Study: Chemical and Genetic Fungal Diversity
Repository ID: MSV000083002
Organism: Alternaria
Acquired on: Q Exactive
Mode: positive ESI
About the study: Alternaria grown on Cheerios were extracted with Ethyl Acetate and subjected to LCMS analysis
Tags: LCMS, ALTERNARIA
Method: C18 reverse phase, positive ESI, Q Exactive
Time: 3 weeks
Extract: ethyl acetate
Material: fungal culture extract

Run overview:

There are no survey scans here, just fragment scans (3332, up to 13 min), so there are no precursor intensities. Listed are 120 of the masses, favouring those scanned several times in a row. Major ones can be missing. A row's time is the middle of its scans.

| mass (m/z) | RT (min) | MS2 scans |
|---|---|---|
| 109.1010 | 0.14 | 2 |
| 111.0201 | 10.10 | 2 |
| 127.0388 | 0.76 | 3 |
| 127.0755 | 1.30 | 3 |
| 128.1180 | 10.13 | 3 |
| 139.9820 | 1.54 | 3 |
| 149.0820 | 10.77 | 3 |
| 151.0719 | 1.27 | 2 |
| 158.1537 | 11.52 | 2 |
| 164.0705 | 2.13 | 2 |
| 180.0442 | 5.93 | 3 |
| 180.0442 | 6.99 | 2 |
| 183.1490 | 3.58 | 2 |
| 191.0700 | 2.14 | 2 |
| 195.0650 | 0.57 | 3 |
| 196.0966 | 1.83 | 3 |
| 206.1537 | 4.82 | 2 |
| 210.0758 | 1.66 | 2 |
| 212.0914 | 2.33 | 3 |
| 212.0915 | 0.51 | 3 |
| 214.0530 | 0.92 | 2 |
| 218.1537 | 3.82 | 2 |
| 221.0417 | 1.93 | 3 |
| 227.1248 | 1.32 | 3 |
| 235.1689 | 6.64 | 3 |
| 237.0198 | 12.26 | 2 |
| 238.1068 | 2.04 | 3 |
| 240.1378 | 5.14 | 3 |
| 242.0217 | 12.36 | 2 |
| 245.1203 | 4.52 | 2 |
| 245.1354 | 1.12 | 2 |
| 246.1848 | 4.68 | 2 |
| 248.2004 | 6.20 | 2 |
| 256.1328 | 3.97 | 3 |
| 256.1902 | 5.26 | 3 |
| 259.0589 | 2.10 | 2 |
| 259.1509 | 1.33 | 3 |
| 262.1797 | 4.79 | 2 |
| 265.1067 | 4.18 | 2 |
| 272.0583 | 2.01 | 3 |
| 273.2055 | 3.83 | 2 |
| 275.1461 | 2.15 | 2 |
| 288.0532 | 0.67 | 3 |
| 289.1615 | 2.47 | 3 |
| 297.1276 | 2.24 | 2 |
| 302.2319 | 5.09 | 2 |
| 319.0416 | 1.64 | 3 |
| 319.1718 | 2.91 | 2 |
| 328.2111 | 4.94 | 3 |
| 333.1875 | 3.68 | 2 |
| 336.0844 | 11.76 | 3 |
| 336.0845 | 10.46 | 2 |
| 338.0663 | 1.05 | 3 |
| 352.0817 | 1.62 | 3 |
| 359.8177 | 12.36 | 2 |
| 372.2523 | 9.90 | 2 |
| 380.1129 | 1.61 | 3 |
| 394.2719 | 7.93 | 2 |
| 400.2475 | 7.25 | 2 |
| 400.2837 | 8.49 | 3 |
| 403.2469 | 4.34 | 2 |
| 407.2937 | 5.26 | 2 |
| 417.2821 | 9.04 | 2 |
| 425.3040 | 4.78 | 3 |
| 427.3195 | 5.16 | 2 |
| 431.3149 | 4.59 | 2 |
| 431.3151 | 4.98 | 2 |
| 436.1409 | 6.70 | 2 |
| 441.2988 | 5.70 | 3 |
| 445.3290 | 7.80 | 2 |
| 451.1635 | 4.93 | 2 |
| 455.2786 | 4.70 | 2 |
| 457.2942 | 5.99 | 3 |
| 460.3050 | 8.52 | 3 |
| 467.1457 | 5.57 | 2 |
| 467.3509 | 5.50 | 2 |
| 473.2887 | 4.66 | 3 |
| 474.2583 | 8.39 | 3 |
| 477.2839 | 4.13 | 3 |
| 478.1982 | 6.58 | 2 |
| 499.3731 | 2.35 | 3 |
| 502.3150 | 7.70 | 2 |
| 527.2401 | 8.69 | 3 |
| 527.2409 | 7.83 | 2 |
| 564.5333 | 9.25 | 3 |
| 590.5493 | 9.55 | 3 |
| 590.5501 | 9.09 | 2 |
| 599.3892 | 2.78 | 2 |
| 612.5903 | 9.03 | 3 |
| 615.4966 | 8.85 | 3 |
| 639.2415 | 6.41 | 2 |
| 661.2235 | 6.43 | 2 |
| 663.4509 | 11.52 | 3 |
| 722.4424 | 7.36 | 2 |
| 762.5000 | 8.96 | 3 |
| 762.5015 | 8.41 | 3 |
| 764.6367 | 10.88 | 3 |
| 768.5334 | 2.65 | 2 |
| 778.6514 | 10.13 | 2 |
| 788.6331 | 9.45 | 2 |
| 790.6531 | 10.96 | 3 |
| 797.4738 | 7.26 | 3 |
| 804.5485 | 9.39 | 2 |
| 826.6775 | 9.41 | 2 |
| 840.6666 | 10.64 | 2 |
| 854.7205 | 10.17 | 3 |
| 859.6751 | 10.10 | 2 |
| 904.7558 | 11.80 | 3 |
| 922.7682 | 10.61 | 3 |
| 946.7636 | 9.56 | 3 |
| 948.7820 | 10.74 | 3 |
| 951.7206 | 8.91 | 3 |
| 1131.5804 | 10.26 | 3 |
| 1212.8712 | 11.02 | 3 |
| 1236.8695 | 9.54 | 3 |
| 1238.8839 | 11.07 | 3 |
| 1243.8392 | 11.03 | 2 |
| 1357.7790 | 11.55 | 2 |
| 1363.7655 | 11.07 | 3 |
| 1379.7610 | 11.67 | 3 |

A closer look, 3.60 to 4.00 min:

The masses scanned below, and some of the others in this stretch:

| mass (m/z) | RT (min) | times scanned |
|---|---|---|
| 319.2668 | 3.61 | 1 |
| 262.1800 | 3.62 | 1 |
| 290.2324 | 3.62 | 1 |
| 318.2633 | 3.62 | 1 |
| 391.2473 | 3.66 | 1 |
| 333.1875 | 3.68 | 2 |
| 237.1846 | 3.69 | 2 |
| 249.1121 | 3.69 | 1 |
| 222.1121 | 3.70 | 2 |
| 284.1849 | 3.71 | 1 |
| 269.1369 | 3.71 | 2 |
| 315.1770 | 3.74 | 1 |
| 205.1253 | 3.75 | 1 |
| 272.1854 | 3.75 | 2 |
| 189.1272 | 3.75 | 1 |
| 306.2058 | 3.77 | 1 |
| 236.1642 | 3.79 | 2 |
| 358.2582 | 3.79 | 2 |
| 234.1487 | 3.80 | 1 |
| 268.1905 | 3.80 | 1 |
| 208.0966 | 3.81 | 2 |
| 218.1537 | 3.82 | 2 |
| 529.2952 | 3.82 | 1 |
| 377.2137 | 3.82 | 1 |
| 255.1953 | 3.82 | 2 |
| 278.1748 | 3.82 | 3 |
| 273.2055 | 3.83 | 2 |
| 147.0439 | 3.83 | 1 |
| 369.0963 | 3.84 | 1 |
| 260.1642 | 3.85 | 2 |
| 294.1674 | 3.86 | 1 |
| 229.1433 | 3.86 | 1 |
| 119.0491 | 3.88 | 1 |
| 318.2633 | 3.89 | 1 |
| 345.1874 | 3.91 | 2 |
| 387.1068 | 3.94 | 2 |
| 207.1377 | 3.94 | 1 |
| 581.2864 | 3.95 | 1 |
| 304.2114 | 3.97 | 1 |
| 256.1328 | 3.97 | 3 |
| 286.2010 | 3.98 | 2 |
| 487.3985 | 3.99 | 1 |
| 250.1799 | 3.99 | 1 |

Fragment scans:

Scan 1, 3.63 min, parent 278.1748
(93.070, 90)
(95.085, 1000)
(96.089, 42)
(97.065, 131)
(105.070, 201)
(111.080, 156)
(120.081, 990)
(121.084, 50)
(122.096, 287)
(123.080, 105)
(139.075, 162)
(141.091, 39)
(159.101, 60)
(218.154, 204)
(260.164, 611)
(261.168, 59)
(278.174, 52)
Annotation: Ion C16H24NO3+, likely [M+H]+ of C16H23NO3; structure open. Estimated probability 0.84.
Assigned peaks:
93.070 = C7H9+ loss of C9H15NO3
95.085 = C7H11+ loss of C9H13NO3
97.065 = C6H9O+ loss of C10H15NO2
105.070 = C8H9+ loss of C8H15NO3
111.080 = C7H11O+ loss of C9H13NO2
120.081 = C8H10N+ loss of C8H14O3
122.096 = C8H12N+ loss of C8H12O3
123.080 = C8H11O+ loss of C8H13NO2
139.075 = C8H11O2+ loss of C8H13NO
159.101 = C8H15O3+ loss of C8H9N
218.154 = C14H20NO+ loss of C2H4O2
260.164 = C16H22NO2+ loss of H2O
278.174 = C16H24NO3+ (precursor)
Chance of each structure for C16H23NO3 [M+H]+:
21% Cc1ccc(CO)cc1NC(=O)CCC1CCOCC1
79% something else

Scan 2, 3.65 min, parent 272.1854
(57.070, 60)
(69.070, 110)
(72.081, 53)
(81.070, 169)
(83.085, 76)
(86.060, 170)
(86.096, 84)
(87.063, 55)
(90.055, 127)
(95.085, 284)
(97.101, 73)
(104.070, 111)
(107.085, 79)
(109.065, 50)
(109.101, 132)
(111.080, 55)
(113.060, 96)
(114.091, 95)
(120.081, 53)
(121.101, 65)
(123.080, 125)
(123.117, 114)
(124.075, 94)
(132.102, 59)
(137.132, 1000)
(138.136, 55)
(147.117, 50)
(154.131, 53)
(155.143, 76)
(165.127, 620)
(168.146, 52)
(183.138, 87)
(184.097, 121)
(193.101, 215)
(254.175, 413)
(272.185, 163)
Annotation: The ion is C14H26NO4+. Estimated probability 0.99.
Assigned peaks:
57.070 = C4H9+
69.070 = C5H9+
72.081 = C4H10N+
81.070 = C6H9+ loss of C8H17NO4
83.085 = C6H11+ loss of C8H15NO4
86.060 = C4H8NO+ loss of C10H18O3
86.096 = C5H12N+ loss of C9H14O4
90.055 = C3H8NO2+ loss of C11H18O2
95.085 = C7H11+ loss of C7H15NO4
97.101 = C7H13+ loss of C7H13NO4
104.070 = C4H10NO2+ loss of C10H16O2
107.085 = C8H11+ loss of C6H15NO4
109.065 = C7H9O+ loss of C7H17NO3
109.101 = C8H13+ loss of C6H13NO4
111.080 = C7H11O+ loss of C7H15NO3
113.060 = C6H9O2+ loss of C8H17NO2
114.091 = C6H12NO+ loss of C8H14O3
120.081 = C8H10N+
121.101 = C9H13+ loss of C5H13NO4
123.080 = C8H11O+ loss of C6H15NO3
123.117 = C9H15+ loss of C5H11NO4
124.075 = C7H10NO+ loss of C7H16O3
132.102 = C6H14NO2+ loss of C8H12O2
137.132 = C10H17+ loss of C4H9NO4
147.117 = C11H15+
155.143 = C10H19O+ loss of C4H7NO3
165.127 = C11H17O+ loss of C3H9NO3
183.138 = C11H19O2+ loss of C3H7NO2
184.097 = C9H14NO3+ loss of C5H12O
254.175 = C14H24NO3+ loss of H2O
272.185 = C14H26NO4+ (precursor)

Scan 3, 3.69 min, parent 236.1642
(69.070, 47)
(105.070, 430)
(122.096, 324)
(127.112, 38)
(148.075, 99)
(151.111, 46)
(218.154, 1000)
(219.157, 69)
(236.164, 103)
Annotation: Ion C14H22NO2+, likely [M+H]+ of C14H21NO2; structure open. Estimated probability 0.96.
Assigned peaks:
69.070 = C5H9+ loss of C9H13NO2
105.070 = C8H9+ loss of C6H13NO2
122.096 = C8H12N+ loss of C6H10O2
148.075 = C9H10NO+ loss of C5H12O
151.111 = C10H15O+ loss of C4H7NO
218.154 = C14H20NO+ loss of H2O
236.164 = C14H22NO2+ (precursor)
Chance of each structure for C14H21NO2 [M+H]+:
14% CCCC(O)CC(=O)NCCc1ccccc1 (in silico)
4% CC(C)C(O)CC(=O)NCCc1ccccc1 (in silico)
3% CC(C)CC(O)C(=O)NCCc1ccccc1 (in silico)
79% something else

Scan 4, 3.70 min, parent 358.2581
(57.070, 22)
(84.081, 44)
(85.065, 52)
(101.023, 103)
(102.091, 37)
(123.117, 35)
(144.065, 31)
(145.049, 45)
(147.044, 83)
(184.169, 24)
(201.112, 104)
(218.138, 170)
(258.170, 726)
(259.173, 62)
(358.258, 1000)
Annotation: Ion C19H36NO5+, likely [M+H]+ of C19H35NO5; structure open. Estimated probability 0.99.
Assigned peaks:
84.081 = C5H10N+
85.065 = C5H9O+
101.023 = C4H5O3+
102.091 = C5H12NO+
123.117 = C9H15+
144.065 = C6H10NO3+
145.049 = C6H9O4+
147.044 = C9H7O2+
201.112 = C10H17O4+ loss of C9H19NO
218.138 = C10H20NO4+ loss of C9H16O
258.170 = C13H24NO4+ loss of C6H12O
358.258 = C19H36NO5+ (precursor)
Chance of each structure for C19H35NO5 [M+H]+:
20% CCCCOC(=O)CCC(=O)OCCN1C(C)(C)CC(O)CC1(C)C (in silico)
3% CC(C)COC(=O)CCC(=O)OCCN1C(C)(C)CC(O)CC1(C)C (in silico)
77% something else

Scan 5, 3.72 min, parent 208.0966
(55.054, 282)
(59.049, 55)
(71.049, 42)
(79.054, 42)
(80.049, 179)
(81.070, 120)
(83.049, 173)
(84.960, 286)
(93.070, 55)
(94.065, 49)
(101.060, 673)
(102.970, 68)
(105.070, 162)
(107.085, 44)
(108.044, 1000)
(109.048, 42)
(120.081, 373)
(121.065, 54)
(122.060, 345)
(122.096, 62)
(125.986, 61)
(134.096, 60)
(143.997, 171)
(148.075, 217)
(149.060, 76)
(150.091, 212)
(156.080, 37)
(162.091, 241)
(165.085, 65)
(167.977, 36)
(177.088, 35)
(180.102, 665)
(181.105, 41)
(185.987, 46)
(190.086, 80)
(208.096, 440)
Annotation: The ion is C11H14NO3+. Estimated probability 0.99.
Assigned peaks:
55.054 = C4H7+ loss of C7H7NO3
59.049 = C3H7O+ loss of C8H7NO2
71.049 = C4H7O+ loss of C7H7NO2
79.054 = C6H7+ loss of C5H7NO3
80.049 = C5H6N+ loss of C6H8O3
81.070 = C6H9+ loss of C5H5NO3
83.049 = C5H7O+ loss of C6H7NO2
93.070 = C7H9+ loss of C4H5NO3
94.065 = C6H8N+ loss of C5H6O3
101.060 = C5H9O2+ loss of C6H5NO
105.070 = C8H9+ loss of C3H5NO3
107.085 = C8H11+ loss of C3H3NO3
108.044 = C6H6NO+ loss of C5H8O2
120.081 = C8H10N+ loss of C3H4O3
121.065 = C8H9O+ loss of C3H5NO2
122.060 = C7H8NO+ loss of C4H6O2
122.096 = C8H12N+ loss of C3H2O3
134.096 = C9H12N+ loss of C2H2O3
148.075 = C9H10NO+ loss of C2H4O2
149.060 = C9H9O2+ loss of C2H5NO
150.091 = C9H12NO+ loss of C2H2O2
162.091 = C10H12NO+ loss of CH2O2
180.102 = C10H14NO2+ loss of CO
190.086 = C11H12NO2+ loss of H2O
208.096 = C11H14NO3+ (precursor)

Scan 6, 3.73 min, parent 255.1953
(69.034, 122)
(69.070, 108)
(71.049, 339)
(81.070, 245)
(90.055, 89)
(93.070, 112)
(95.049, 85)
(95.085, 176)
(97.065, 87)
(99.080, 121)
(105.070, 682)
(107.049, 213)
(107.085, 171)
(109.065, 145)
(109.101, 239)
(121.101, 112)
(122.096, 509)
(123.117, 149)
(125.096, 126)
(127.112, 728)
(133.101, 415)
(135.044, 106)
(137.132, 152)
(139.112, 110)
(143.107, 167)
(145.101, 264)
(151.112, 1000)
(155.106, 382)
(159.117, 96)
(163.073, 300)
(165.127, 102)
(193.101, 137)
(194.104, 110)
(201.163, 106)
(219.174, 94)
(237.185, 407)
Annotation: The ion is C15H27O3+. Estimated probability 1.00.
Assigned peaks:
69.034 = C4H5O+ loss of C11H22O2
69.070 = C5H9+ loss of C10H18O3
71.049 = C4H7O+ loss of C11H20O2
81.070 = C6H9+ loss of C9H18O3
93.070 = C7H9+ loss of C8H18O3
95.049 = C6H7O+ loss of C9H20O2
95.085 = C7H11+ loss of C8H16O3
97.065 = C6H9O+ loss of C9H18O2
99.080 = C6H11O+ loss of C9H16O2
105.070 = C8H9+
107.049 = C7H7O+
107.085 = C8H11+ loss of C7H16O3
109.065 = C7H9O+ loss of C8H18O2
109.101 = C8H13+ loss of C7H14O3
121.101 = C9H13+ loss of C6H14O3
123.117 = C9H15+ loss of C6H12O3
125.096 = C8H13O+ loss of C7H14O2
127.112 = C8H15O+ loss of C7H12O2
133.101 = C10H13+
137.132 = C10H17+ loss of C5H10O3
139.112 = C9H15O+ loss of C6H12O2
143.107 = C8H15O2+ loss of C7H12O
151.112 = C10H15O+ loss of C5H12O2
155.106 = C9H15O2+ loss of C6H12O
159.117 = C12H15+
165.127 = C11H17O+ loss of C4H10O2
201.163 = C15H21+ loss of 3 H2O
219.174 = C15H23O+ loss of 2 H2O
237.185 = C15H25O2+ loss of H2O

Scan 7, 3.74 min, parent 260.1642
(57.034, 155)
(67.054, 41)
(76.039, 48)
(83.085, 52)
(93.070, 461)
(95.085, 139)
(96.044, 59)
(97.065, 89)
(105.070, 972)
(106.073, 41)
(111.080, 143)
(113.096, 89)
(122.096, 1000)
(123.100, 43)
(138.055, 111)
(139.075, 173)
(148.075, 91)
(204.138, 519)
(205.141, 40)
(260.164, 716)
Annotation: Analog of FA 9:2;O amide of phenethylamine; mass difference -14.0157, -CH2. (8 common, 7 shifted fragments) Likely C16H21NO2, observed as [M+H]+. Probably one CH2 fewer (demethylated form or lower homolog); the site is not known. Treat the relationship as a lead only.
Assigned peaks:
57.034 = C3H5O+
67.054 = C5H7+ loss of C11H15NO2
93.070 = C7H9+ loss of C9H13NO2
95.085 = C7H11+ loss of C9H11NO2
97.065 = C6H9O+ loss of C10H13NO
105.070 = C8H9+ loss of C8H13NO2
111.080 = C7H11O+ loss of C9H11NO
122.096 = C8H12N+ loss of C8H10O2
139.075 = C8H11O2+ loss of C8H11N
148.075 = C9H10NO+ loss of C7H12O
204.138 = C13H18NO+ loss of C3H4O
260.164 = C16H22NO2+ (precursor)

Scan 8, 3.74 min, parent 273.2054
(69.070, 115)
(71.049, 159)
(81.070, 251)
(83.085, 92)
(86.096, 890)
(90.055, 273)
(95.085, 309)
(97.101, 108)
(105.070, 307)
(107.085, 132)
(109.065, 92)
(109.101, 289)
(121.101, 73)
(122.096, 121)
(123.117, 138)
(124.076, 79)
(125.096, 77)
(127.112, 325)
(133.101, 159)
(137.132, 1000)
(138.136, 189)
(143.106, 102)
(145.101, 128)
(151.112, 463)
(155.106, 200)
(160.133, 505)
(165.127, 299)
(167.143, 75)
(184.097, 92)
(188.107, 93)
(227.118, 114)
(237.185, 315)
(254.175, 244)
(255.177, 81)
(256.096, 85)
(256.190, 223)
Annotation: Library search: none. No formula scored well. Neutral losses: 2 H2O to 237.185. Small ions: 167.143 C11H19O+, 155.106 C9H15O2+, 143.106 C8H15O2+, 137.132 C10H17+, 127.112 C8H15O+, 125.096 C8H13O+, 123.117 C9H15+, 122.096 C8H12N+, 109.101 C8H13+, 97.101 C7H13+, 95.085 C7H11+, 86.096 C5H12N+, 83.085 C6H11+, 81.070 C6H9+, 71.049 C4H7O+, 69.070 C5H9+. Possible markers: 86.096 (leucine or isoleucine immonium).

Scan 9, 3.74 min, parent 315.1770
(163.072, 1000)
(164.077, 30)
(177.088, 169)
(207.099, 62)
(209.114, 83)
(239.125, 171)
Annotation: The ion is C12H23N6O4+. This ion alone may not settle the call. Estimated probability 0.95.
Assigned peaks:
163.072 = C6H7N6+
209.114 = C8H13N6O+ loss of C4H10O3
239.125 = C9H15N6O2+ loss of C3H8O2

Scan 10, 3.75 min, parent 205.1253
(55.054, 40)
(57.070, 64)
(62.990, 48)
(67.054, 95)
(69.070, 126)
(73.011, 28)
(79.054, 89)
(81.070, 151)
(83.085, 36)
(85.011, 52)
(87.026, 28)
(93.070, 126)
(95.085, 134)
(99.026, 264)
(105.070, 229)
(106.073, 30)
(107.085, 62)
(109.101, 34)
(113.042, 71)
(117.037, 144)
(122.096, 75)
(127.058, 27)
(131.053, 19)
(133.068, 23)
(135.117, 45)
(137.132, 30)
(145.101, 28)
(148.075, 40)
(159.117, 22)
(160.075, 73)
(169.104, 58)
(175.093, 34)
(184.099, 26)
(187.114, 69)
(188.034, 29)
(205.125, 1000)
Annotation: Ion C10H21O2S+; neutral C10H20O2S, RDBE 1; structure open.
Assigned peaks:
55.054 = C4H7+ loss of C6H14O2S
57.070 = C4H9+ loss of C6H12O2S
62.990 = CH3OS+ loss of C9H18O
67.054 = C5H7+
69.070 = C5H9+ loss of C5H12O2S
73.011 = C3H5S+ loss of C7H16O2
79.054 = C6H7+
81.070 = C6H9+
83.085 = C6H11+ loss of C4H10O2S
85.011 = C4H5S+
87.026 = C4H7S+ loss of C6H14O2
93.070 = C7H9+
95.085 = C7H11+
99.026 = C5H7S+
105.070 = C8H9+
107.085 = C8H11+
109.101 = C8H13+
117.037 = C5H9OS+ loss of C5H12O
127.058 = C7H11S+
131.053 = C6H11OS+ loss of C4H10O
133.068 = C6H13OS+ loss of C4H8O
135.117 = C10H15+
137.132 = C10H17+
169.104 = C10H17S+ loss of 2 H2O
187.114 = C10H19OS+ loss of H2O
205.125 = C10H21O2S+ (precursor)

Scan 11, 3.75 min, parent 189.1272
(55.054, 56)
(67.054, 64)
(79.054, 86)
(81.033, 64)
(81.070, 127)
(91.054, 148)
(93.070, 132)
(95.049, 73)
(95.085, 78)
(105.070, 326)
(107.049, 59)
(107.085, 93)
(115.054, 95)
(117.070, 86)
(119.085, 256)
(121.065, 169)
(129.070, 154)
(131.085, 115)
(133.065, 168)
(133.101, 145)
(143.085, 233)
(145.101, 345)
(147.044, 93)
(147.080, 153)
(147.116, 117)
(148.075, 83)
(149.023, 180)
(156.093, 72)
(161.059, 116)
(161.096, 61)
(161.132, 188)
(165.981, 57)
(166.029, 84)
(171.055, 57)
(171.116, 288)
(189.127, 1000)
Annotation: The ion is C13H17O+. Estimated probability 1.00.
Assigned peaks:
55.054 = C4H7+ loss of C9H10O
67.054 = C5H7+ loss of C8H10O
79.054 = C6H7+ loss of C7H10O
81.033 = C5H5O+ loss of C8H12
81.070 = C6H9+ loss of C7H8O
91.054 = C7H7+ loss of C6H10O
93.070 = C7H9+ loss of C6H8O
95.049 = C6H7O+ loss of C7H10
95.085 = C7H11+ loss of C6H6O
105.070 = C8H9+ loss of C5H8O
107.049 = C7H7O+ loss of C6H10
107.085 = C8H11+ loss of C5H6O
115.054 = C9H7+ loss of C4H10O
117.070 = C9H9+ loss of C4H8O
119.085 = C9H11+ loss of C4H6O
121.065 = C8H9O+ loss of C5H8
129.070 = C10H9+ loss of C3H8O
131.085 = C10H11+ loss of C3H6O
133.065 = C9H9O+ loss of C4H8
133.101 = C10H13+ loss of C3H4O
143.085 = C11H11+ loss of C2H6O
145.101 = C11H13+ loss of C2H4O
147.080 = C10H11O+ loss of C3H6
147.116 = C11H15+ loss of C2H2O
156.093 = C12H12+•
161.096 = C11H13O+ loss of C2H4
161.132 = C12H17+ loss of CO
171.116 = C13H15+ loss of H2O
189.127 = C13H17O+ (precursor)

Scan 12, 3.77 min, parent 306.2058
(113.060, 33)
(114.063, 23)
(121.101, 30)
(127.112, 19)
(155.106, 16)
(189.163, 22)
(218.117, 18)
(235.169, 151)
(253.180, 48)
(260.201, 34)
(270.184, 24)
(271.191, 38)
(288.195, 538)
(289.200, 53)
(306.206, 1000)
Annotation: The ion is C18H28NO3+. Estimated probability 1.00.
Assigned peaks:
113.060 = C6H9O2+ loss of C12H19NO
121.101 = C9H13+ loss of C9H15NO3
189.163 = C14H21+ loss of C4H7NO3
235.169 = C15H23O2+ loss of C3H5NO
253.180 = C15H25O3+ loss of C3H3N
260.201 = C17H26NO+ loss of CH2O2
270.184 = C18H24NO+ loss of 2 H2O
288.195 = C18H26NO2+ loss of H2O
306.206 = C18H28NO3+ (precursor)

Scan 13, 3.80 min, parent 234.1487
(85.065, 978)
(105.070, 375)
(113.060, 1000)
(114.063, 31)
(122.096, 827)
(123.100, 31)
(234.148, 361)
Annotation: The ion is C14H20NO2+. Estimated probability 1.00.
Assigned peaks:
85.065 = C5H9O+ loss of C9H11NO
105.070 = C8H9+ loss of C6H11NO2
113.060 = C6H9O2+ loss of C8H11N
122.096 = C8H12N+ loss of C6H8O2
234.148 = C14H20NO2+ (precursor)

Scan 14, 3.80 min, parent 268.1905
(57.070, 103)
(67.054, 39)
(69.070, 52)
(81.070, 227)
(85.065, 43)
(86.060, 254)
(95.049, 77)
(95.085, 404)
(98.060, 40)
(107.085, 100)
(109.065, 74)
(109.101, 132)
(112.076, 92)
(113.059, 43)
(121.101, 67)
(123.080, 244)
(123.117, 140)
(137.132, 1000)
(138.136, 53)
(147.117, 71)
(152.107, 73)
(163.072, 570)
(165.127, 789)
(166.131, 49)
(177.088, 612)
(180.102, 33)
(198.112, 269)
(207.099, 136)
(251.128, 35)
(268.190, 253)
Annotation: The ion is C15H26NO3+. Estimated probability 1.00.
Assigned peaks:
57.070 = C4H9+
69.070 = C5H9+ loss of C10H17NO3
81.070 = C6H9+ loss of C9H17NO3
85.065 = C5H9O+ loss of C10H17NO2
86.060 = C4H8NO+ loss of C11H18O2
95.049 = C6H7O+ loss of C9H19NO2
95.085 = C7H11+ loss of C8H15NO3
98.060 = C5H8NO+ loss of C10H18O2
107.085 = C8H11+ loss of C7H15NO3
109.065 = C7H9O+ loss of C8H17NO2
109.101 = C8H13+ loss of C7H13NO3
112.076 = C6H10NO+ loss of C9H16O2
113.059 = C6H9O2+ loss of C9H17NO
121.101 = C9H13+ loss of C6H13NO3
123.080 = C8H11O+ loss of C7H15NO2
123.117 = C9H15+ loss of C6H11NO3
137.132 = C10H17+ loss of C5H9NO3
147.117 = C11H15+ loss of C4H11NO3
152.107 = C9H14NO+ loss of C6H12O2
165.127 = C11H17O+ loss of C4H9NO2
198.112 = C10H16NO3+ loss of C5H10
268.190 = C15H26NO3+ (precursor)

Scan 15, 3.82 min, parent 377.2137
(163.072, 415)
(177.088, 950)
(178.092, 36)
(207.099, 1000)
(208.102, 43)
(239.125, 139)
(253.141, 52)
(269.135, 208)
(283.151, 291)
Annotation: Level 2: C14H28N6O6 | [M+H]+ | COCN(CO)c1nc(N(COC)COC)nc(N(COC)COC)n1.
Assigned peaks:
163.072 = C6H7N6+
177.088 = C7H9N6+
207.099 = C8H11N6O+
283.151 = C11H19N6O3+

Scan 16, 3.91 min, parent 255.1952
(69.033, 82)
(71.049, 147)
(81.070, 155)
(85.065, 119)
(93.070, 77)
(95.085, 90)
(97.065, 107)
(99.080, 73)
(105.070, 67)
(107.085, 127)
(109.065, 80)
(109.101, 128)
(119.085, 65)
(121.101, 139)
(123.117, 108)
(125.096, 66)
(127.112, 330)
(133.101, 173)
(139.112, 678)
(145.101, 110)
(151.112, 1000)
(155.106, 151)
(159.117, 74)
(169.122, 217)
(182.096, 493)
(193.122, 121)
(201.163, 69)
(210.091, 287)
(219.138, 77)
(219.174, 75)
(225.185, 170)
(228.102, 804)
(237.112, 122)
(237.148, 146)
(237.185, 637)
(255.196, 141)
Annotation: The ion is C15H27O3+. Estimated probability 1.00.
Assigned peaks:
69.033 = C4H5O+ loss of C11H22O2
71.049 = C4H7O+ loss of C11H20O2
81.070 = C6H9+ loss of C9H18O3
85.065 = C5H9O+ loss of C10H18O2
93.070 = C7H9+ loss of C8H18O3
95.085 = C7H11+ loss of C8H16O3
97.065 = C6H9O+ loss of C9H18O2
99.080 = C6H11O+ loss of C9H16O2
105.070 = C8H9+
107.085 = C8H11+ loss of C7H16O3
109.065 = C7H9O+ loss of C8H18O2
109.101 = C8H13+ loss of C7H14O3
119.085 = C9H11+
121.101 = C9H13+ loss of C6H14O3
123.117 = C9H15+ loss of C6H12O3
125.096 = C8H13O+ loss of C7H14O2
127.112 = C8H15O+ loss of C7H12O2
133.101 = C10H13+
139.112 = C9H15O+ loss of C6H12O2
151.112 = C10H15O+ loss of C5H12O2
155.106 = C9H15O2+ loss of C6H12O
159.117 = C12H15+
169.122 = C10H17O2+ loss of C5H10O
193.122 = C12H17O2+
201.163 = C15H21+ loss of 3 H2O
219.174 = C15H23O+ loss of 2 H2O
225.185 = C14H25O2+ loss of CH2O
237.185 = C15H25O2+ loss of H2O
255.196 = C15H27O3+ (precursor)

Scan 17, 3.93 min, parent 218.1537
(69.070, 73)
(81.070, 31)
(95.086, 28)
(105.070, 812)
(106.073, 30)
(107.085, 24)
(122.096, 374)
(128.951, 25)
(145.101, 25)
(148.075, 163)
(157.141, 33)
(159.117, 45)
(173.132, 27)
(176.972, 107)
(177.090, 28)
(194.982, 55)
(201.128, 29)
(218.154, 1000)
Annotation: This mass peaks at the same time as that of scan 3, and the two masses fit one molecule, C14H21NO2, as [M+H]+ there and [M+H-H2O]+ here. The ion is then C14H20NO+.
Assigned peaks:
69.070 = C5H9+ loss of C9H11NO
105.070 = C8H9+ loss of C6H11NO
122.096 = C8H12N+ loss of C6H8O
148.075 = C9H10NO+ loss of C5H10
159.117 = C12H15+ loss of C2H5NO
218.154 = C14H20NO+ (precursor)

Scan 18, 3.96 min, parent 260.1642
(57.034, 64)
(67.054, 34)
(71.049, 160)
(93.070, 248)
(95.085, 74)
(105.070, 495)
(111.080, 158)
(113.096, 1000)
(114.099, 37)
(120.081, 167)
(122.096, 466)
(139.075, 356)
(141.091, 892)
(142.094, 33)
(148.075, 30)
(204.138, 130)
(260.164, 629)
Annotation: The ion is C16H22NO2+. Estimated probability 0.98.
Assigned peaks:
57.034 = C3H5O+
71.049 = C4H7O+ loss of C12H15NO
93.070 = C7H9+ loss of C9H13NO2
95.085 = C7H11+ loss of C9H11NO2
105.070 = C8H9+ loss of C8H13NO2
111.080 = C7H11O+ loss of C9H11NO
113.096 = C7H13O+ loss of C9H9NO
120.081 = C8H10N+ loss of C8H12O2
122.096 = C8H12N+ loss of C8H10O2
139.075 = C8H11O2+ loss of C8H11N
141.091 = C8H13O2+ loss of C8H9N
204.138 = C13H18NO+ loss of C3H4O
260.164 = C16H22NO2+ (precursor)

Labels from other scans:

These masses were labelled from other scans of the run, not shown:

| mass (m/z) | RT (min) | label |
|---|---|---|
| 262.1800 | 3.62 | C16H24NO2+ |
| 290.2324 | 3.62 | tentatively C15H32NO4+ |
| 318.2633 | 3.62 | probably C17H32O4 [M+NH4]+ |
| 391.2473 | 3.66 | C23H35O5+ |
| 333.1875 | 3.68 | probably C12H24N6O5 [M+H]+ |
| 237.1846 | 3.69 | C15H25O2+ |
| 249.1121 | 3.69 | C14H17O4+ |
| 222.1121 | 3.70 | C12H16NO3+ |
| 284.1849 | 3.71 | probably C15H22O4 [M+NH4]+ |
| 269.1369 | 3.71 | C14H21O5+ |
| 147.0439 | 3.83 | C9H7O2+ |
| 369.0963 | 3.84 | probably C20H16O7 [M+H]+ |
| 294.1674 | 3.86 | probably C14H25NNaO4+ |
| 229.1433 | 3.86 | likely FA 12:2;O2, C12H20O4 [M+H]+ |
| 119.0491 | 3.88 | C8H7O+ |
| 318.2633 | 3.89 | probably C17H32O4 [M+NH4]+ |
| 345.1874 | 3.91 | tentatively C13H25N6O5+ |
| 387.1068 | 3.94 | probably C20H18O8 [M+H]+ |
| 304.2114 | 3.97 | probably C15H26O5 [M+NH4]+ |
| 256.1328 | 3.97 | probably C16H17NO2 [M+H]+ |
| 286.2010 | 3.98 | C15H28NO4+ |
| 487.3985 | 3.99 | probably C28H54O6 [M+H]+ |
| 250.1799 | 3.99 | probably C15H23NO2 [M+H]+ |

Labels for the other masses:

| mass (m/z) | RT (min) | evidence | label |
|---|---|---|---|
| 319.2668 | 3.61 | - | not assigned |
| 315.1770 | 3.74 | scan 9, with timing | probably [M+H-H2O]+ of the molecule that gives 333.1875 (C12H24N6O5) |
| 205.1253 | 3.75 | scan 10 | C10H21O2S+ |
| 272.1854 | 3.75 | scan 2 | C14H26NO4+ |
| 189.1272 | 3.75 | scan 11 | C13H17O+ |
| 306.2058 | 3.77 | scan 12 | C18H28NO3+ |
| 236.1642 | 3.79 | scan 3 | probably C14H21NO2 [M+H]+ |
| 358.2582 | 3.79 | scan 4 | probably C19H35NO5 [M+H]+ |
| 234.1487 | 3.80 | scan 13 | C14H20NO2+ |
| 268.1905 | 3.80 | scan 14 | C15H26NO3+ |
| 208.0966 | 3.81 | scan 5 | C11H14NO3+ |
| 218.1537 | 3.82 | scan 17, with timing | probably [M+H-H2O]+ of the molecule that gives 236.1642 (C14H21NO2) |
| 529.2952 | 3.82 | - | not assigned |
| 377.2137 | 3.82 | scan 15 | putatively COCN(CO)c1nc(N(COC)COC)nc(N(COC)COC)n1, C14H28N6O6 [M+H]+, usually a lab contaminant |
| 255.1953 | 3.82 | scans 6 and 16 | C15H27O3+ |
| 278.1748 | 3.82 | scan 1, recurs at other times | probably C16H23NO3 [M+H]+ (perhaps background, or a peak's tail) |
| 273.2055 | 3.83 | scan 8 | not assigned |
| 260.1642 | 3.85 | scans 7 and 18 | probably C16H21NO2 [M+H]+ |
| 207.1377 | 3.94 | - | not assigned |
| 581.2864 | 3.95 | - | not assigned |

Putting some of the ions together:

- At 3.68 min, 2 masses probably come from one molecule, C12H24N6O5: 333.1875 [M+H]+ and 315.1770 [M+H-H2O]+.
- At 3.79 min, 2 masses probably come from one molecule, C14H21NO2: 236.1642 [M+H]+ and 218.1537 [M+H-H2O]+.